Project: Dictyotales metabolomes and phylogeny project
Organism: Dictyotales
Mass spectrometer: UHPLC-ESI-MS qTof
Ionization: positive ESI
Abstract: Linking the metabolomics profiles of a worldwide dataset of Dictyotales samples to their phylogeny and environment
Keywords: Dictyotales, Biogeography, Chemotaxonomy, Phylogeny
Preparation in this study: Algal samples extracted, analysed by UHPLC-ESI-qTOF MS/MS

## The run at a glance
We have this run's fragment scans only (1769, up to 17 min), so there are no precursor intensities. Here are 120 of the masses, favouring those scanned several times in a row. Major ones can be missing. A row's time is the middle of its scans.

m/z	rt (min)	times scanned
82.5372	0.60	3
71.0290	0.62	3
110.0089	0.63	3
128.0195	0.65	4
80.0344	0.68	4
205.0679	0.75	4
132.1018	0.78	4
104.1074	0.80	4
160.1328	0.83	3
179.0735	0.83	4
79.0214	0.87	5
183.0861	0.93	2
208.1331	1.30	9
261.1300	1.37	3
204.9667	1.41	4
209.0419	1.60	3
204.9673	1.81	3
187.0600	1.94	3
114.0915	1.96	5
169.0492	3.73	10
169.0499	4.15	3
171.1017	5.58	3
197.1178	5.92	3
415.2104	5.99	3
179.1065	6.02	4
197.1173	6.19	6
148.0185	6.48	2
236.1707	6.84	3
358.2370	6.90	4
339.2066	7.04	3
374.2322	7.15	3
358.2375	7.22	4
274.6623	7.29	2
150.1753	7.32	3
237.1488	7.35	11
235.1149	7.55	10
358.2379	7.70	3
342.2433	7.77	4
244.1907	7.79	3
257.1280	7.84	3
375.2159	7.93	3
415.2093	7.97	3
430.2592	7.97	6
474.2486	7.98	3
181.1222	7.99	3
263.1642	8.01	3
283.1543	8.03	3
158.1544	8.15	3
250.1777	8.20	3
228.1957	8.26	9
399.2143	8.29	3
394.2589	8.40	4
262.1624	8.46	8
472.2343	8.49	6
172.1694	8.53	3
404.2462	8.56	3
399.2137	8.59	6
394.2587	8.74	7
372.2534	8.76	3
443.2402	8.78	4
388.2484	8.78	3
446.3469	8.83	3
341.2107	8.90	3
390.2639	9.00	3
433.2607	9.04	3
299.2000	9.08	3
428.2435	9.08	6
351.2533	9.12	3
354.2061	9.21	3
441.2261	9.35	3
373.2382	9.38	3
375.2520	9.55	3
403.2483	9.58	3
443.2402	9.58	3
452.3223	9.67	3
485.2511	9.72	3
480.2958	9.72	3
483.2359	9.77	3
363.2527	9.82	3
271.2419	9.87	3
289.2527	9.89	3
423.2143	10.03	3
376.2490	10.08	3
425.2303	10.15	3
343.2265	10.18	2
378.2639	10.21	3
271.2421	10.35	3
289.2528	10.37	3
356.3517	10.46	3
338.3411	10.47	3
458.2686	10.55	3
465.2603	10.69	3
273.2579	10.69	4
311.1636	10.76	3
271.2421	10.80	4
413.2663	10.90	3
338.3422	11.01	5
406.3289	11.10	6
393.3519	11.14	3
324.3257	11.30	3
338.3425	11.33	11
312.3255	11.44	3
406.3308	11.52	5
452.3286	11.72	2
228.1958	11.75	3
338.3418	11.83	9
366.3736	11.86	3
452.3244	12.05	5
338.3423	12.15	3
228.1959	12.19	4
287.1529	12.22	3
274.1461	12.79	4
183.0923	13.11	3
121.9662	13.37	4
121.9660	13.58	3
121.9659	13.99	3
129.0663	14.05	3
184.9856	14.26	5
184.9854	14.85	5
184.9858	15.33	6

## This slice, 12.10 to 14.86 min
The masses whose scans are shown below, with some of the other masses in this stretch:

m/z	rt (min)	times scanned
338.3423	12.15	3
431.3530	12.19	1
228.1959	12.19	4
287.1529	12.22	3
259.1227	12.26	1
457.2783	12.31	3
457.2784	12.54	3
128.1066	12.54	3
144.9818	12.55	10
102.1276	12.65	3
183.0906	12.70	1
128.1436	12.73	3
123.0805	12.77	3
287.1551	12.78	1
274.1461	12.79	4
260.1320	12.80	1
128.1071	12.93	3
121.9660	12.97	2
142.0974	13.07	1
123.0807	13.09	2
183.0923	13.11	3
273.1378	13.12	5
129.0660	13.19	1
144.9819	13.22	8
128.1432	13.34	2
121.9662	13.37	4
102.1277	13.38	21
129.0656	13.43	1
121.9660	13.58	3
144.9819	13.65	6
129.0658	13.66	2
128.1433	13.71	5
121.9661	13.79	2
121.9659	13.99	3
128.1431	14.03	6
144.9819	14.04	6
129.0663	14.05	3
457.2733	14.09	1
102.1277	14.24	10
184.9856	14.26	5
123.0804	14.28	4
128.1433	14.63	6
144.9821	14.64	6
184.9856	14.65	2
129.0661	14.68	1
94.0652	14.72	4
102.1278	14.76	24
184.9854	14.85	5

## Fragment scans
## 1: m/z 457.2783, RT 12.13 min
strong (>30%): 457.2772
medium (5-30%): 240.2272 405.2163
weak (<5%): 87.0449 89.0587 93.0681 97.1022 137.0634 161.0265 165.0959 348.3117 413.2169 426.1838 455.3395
Tentative composition C22H42NaO8+. This ion alone may not settle the call.

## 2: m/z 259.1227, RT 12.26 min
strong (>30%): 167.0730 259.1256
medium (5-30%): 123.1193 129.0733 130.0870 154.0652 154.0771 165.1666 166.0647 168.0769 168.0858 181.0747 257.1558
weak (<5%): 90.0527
Likely formula C18H14N2 ([M+H]+, ion C18H15N2+).
Peaks:
- 259.1256 = precursor
- 167.0730 = C12H9N+•
- 166.0647 = C12H8N+ loss of C6H7N
- 154.0652 = C11H8N+

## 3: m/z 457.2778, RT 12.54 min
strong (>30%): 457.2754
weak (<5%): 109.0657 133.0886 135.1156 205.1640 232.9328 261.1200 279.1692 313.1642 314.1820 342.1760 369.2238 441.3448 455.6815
Tentative composition C22H42NaO8+. This scan alone may not settle the call.

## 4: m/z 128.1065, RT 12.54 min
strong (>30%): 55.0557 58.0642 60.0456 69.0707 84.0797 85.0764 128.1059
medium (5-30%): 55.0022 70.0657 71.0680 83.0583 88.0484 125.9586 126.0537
The ion is C7H14NO+. This scan alone may not settle the call.

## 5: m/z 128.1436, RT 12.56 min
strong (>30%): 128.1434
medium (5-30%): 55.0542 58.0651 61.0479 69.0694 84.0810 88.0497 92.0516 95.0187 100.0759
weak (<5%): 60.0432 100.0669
Likely formula C8H17N ([M+H]+, ion C8H18N+).
Peaks:
- 128.1434 = precursor
- 84.0810 = C5H10N+ loss of C3H8
- 69.0694 = C5H9+ loss of C3H9N
- 58.0651 = C3H8N+ loss of C5H10
- 55.0542 = C4H7+ loss of C4H11N

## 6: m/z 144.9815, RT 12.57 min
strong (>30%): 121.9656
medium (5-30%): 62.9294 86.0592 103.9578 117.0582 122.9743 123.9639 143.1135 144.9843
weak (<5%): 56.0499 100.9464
Likely inorganic or metal-containing ion.

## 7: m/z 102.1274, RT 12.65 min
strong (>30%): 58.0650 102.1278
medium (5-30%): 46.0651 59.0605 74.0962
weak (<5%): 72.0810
[M+H]+ of C6H15N, probably Triethylamine, CCN(CC)CC. Likely class: Organonitrogen compounds.
Possible structures for C6H15N [M+H]+ (probability):
- Triethylamine, CCN(CC)CC (82%)
- other (18%)
Peaks:
- 102.1278 = precursor
- 74.0962 = C4H12N+ loss of C2H4
- 72.0810 = C4H10N+ loss of C2H6
- 58.0650 = C3H8N+ loss of C3H8
- 46.0651 = C2H8N+ loss of C4H8

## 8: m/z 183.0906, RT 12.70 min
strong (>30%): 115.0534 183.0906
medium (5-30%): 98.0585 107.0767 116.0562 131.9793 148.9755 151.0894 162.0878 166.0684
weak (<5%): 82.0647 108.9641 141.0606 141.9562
[M+H]+ of C12H10N2; probably Harman, Cc1nccc2c1[nH]c1ccccc12 or a near isomer.

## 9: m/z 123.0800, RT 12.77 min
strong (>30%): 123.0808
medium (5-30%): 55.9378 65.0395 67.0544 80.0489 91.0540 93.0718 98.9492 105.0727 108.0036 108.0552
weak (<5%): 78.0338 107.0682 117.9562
Likely formula C8H10O ([M+H]+, ion C8H11O+).

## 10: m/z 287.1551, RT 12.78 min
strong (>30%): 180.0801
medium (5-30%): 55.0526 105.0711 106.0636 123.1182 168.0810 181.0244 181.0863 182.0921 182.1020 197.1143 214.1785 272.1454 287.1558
Likely formula C20H18N2 ([M+H]+, ion C20H19N2+). This scan alone may not settle the call.
Peaks:
- 287.1558 = precursor
- 180.0801 = C13H10N+
- 168.0810 = C12H10N+

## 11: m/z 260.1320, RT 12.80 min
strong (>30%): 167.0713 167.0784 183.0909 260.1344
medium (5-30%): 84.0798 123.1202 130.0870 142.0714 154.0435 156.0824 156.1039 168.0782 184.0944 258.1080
Low-mass fragments fit 130.0870 C6H12NO2+.

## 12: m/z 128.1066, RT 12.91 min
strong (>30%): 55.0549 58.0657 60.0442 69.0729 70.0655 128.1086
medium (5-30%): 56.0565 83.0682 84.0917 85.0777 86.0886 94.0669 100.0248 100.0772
The ion is C7H14NO+. This scan alone may not settle the call.
Possible structures (probability):
- N-Cyclohexylformamide, O=CNC1CCCCC1 as [M+H]+ (5%)
- 2-Aminoheptanoic acid, CCCCCC(N)C(=O)O as [M+H-H2O]+ (4%)
- Cyclohexanecarboxamide, NC(=O)C1CCCCC1 as [M+H]+ (3%)
- other (88%)
Peaks:
- 70.0655 = C4H8N+ loss of C3H6O
- 60.0442 = C2H6NO+ loss of C5H8
- 58.0657 = C3H8N+ loss of C4H6O
- 55.0549 = C4H7+ loss of C3H7NO

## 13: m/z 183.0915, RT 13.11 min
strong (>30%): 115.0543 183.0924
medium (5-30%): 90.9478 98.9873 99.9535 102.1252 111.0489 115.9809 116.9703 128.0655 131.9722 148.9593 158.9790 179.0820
Tentative composition C12H11N2+.

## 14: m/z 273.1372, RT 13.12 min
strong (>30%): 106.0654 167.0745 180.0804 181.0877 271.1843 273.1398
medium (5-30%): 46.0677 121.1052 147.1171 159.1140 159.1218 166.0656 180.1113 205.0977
Tentative composition C19H17N2+. This scan alone may not settle the call.

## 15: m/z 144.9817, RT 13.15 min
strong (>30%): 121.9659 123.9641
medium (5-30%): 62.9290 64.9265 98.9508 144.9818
Likely inorganic or metal-containing ion.

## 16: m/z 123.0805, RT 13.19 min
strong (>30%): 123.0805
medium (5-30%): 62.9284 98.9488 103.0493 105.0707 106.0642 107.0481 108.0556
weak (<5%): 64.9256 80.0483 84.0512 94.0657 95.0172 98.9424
Tentative composition C8H11O+.

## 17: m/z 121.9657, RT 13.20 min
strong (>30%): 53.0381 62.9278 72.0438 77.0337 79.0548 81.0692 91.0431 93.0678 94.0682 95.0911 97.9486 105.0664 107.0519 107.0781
Unassigned.

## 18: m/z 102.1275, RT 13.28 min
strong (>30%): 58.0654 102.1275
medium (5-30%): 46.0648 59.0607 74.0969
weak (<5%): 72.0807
[M+H]+ of C6H15N; best candidate, uncertain: Triethylamine, CCN(CC)CC. Likely class: Organonitrogen compounds. This scan alone may not settle the call.
Possible structures for C6H15N [M+H]+ (probability):
- Triethylamine, CCN(CC)CC (56%)
- hexylamine, CCCCCCN (3%)
- other (41%)
Peaks:
- 102.1275 = precursor
- 74.0969 = C4H12N+ loss of C2H4
- 72.0807 = C4H10N+ loss of C2H6
- 58.0654 = C3H8N+ loss of C3H8
- 46.0648 = C2H8N+ loss of C4H8

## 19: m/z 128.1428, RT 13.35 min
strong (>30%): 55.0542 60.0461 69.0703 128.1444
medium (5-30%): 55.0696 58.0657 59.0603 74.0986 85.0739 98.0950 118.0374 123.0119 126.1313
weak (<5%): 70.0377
The ion is C8H18N+. This scan alone may not settle the call.

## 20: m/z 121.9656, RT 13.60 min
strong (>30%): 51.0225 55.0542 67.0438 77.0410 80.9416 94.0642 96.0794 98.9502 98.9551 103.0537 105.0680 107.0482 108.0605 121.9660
No annotation.

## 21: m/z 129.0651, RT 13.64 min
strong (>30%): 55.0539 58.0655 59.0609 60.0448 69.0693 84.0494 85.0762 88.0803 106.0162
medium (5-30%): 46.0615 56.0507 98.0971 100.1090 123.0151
Likely formula C5H8N2O2 ([M+H]+, ion C5H9N2O2+).
Peaks:
- 85.0762 = C4H9N2+ loss of CO2
- 60.0448 = C2H6NO+ loss of C3H3NO
- 59.0609 = C2H7N2+ loss of C3H2O2
- 58.0655 = C3H8N+ loss of C2HNO2
- 55.0539 = C4H7+ loss of CH2N2O2

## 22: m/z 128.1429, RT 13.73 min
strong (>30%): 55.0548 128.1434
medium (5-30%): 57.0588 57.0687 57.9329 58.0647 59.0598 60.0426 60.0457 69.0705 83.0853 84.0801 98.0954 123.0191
Likely formula C8H17N ([M+H]+, ion C8H18N+).

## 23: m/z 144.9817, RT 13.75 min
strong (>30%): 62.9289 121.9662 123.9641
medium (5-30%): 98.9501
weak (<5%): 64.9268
Likely inorganic or metal-containing ion.

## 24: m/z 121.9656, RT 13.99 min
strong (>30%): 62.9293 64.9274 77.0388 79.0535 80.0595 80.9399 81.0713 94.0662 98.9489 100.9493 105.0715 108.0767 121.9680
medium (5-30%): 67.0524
Not annotated.

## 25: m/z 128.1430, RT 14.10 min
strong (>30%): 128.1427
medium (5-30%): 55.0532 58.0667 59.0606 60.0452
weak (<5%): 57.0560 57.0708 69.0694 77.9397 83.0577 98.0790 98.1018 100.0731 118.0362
The ion is C8H18N+. This scan alone may not settle the call.

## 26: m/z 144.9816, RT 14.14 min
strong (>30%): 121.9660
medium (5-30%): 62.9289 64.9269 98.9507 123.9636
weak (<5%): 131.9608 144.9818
Likely inorganic or metal-containing ion.

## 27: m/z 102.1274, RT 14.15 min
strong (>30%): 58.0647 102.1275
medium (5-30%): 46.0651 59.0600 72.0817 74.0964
[M+H]+ of C6H15N, probably Triethylamine, CCN(CC)CC. Likely class: Organonitrogen compounds.
Possible structures for C6H15N [M+H]+ (probability):
- Triethylamine, CCN(CC)CC (82%)
- other (18%)
Peaks:
- 102.1275 = precursor
- 74.0964 = C4H12N+ loss of C2H4
- 72.0817 = C4H10N+ loss of C2H6
- 58.0647 = C3H8N+ loss of C3H8
- 46.0651 = C2H8N+ loss of C4H8

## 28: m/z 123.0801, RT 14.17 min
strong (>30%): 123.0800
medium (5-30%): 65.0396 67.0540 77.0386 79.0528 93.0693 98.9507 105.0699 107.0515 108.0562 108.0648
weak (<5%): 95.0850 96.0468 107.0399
The ion is C8H11O+.

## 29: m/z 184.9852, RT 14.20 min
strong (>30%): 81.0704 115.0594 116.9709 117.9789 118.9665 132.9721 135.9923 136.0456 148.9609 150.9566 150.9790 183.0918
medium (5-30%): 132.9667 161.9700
Likely inorganic or metal-containing ion. This scan alone may not settle the call.

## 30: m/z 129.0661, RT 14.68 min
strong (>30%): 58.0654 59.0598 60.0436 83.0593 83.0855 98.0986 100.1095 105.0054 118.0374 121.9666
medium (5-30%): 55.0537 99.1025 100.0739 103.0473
Tentative composition C5H9N2O2+.

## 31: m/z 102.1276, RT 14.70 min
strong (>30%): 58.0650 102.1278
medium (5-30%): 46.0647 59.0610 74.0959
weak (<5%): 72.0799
[M+H]+ of C6H15N, probably Triethylamine, CCN(CC)CC. Likely class: Organonitrogen compounds.
Possible structures for C6H15N [M+H]+ (probability):
- Triethylamine, CCN(CC)CC (82%)
- other (18%)
Peaks:
- 102.1278 = precursor
- 74.0959 = C4H12N+ loss of C2H4
- 72.0799 = C4H10N+ loss of C2H6
- 58.0650 = C3H8N+ loss of C3H8
- 46.0647 = C2H8N+ loss of C4H8

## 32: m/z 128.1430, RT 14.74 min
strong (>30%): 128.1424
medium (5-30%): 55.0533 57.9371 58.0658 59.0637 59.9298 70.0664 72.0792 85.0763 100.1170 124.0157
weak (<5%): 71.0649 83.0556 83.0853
Likely formula C8H17N ([M+H]+, ion C8H18N+).

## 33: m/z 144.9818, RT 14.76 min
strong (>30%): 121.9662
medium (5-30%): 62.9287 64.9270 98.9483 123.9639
Likely inorganic or metal-containing ion.

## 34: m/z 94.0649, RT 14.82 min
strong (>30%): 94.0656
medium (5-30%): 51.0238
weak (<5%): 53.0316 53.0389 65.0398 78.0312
The ion is C6H8N+. This scan alone may not settle the call.
Peaks:
- 94.0656 = precursor
- 53.0389 = C4H5+ loss of C2H3N
- 51.0238 = C4H3+ loss of C2H5N

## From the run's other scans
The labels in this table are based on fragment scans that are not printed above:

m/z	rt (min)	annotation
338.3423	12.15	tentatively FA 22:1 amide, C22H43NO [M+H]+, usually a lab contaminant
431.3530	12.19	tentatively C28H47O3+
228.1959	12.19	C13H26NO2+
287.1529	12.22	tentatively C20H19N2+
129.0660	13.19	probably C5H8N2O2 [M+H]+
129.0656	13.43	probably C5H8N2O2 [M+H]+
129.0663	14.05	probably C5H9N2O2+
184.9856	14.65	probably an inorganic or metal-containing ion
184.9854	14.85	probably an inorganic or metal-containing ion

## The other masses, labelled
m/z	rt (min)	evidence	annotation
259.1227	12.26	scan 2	probably C18H14N2 [M+H]+
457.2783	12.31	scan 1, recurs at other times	tentatively C22H42NaO8+ (perhaps background, or a peak's tail)
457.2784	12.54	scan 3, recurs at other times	tentatively C22H42NaO8+ (perhaps background, or a peak's tail)
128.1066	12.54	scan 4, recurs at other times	probably C7H14NO+ (perhaps background, or a peak's tail)
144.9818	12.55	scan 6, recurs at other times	probably an inorganic or metal-containing ion (perhaps background, or a peak's tail)
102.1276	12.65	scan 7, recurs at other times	likely Triethylamine, C6H15N [M+H]+, usually a lab contaminant (perhaps background, or a peak's tail)
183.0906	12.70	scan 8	likely Harman or an isomer, C12H10N2 [M+H]+
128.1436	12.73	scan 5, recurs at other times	probably C8H17N [M+H]+ (perhaps background, or a peak's tail)
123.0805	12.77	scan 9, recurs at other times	probably C8H10O [M+H]+ (perhaps background, or a peak's tail)
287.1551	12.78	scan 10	probably C20H18N2 [M+H]+
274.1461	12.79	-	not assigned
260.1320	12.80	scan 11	not assigned
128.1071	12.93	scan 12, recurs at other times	probably C7H14NO+ (perhaps background, or a peak's tail)
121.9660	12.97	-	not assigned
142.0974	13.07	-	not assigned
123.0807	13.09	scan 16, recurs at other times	tentatively C8H11O+ (perhaps background, or a peak's tail)
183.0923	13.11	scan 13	tentatively C12H11N2+
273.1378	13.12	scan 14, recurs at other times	tentatively C19H17N2+ (perhaps background, or a peak's tail)
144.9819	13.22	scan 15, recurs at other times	probably an inorganic or metal-containing ion (perhaps background, or a peak's tail)
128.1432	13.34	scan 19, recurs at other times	probably C8H18N+ (perhaps background, or a peak's tail)
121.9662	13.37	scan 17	not assigned
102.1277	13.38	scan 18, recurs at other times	tentatively Triethylamine, C6H15N [M+H]+, usually a lab contaminant (perhaps background, or a peak's tail)
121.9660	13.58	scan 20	not assigned
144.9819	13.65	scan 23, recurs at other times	probably an inorganic or metal-containing ion (perhaps background, or a peak's tail)
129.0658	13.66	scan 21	probably C5H8N2O2 [M+H]+
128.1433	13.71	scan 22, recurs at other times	probably C8H17N [M+H]+ (perhaps background, or a peak's tail)
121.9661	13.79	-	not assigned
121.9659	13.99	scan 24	not assigned
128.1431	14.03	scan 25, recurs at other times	probably C8H18N+ (perhaps background, or a peak's tail)
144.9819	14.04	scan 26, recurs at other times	probably an inorganic or metal-containing ion (perhaps background, or a peak's tail)
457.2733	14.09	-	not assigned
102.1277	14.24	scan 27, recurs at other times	likely Triethylamine, C6H15N [M+H]+, usually a lab contaminant (perhaps background, or a peak's tail)
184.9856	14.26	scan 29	probably an inorganic or metal-containing ion
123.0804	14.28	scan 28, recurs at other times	probably C8H11O+ (perhaps background, or a peak's tail)
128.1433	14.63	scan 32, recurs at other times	probably C8H17N [M+H]+ (perhaps background, or a peak's tail)
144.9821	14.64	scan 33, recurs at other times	probably an inorganic or metal-containing ion (perhaps background, or a peak's tail)
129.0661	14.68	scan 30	tentatively C5H9N2O2+
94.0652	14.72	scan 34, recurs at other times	probably C6H8N+ (perhaps background, or a peak's tail)
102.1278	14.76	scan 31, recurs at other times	likely Triethylamine, C6H15N [M+H]+, usually a lab contaminant (perhaps background, or a peak's tail)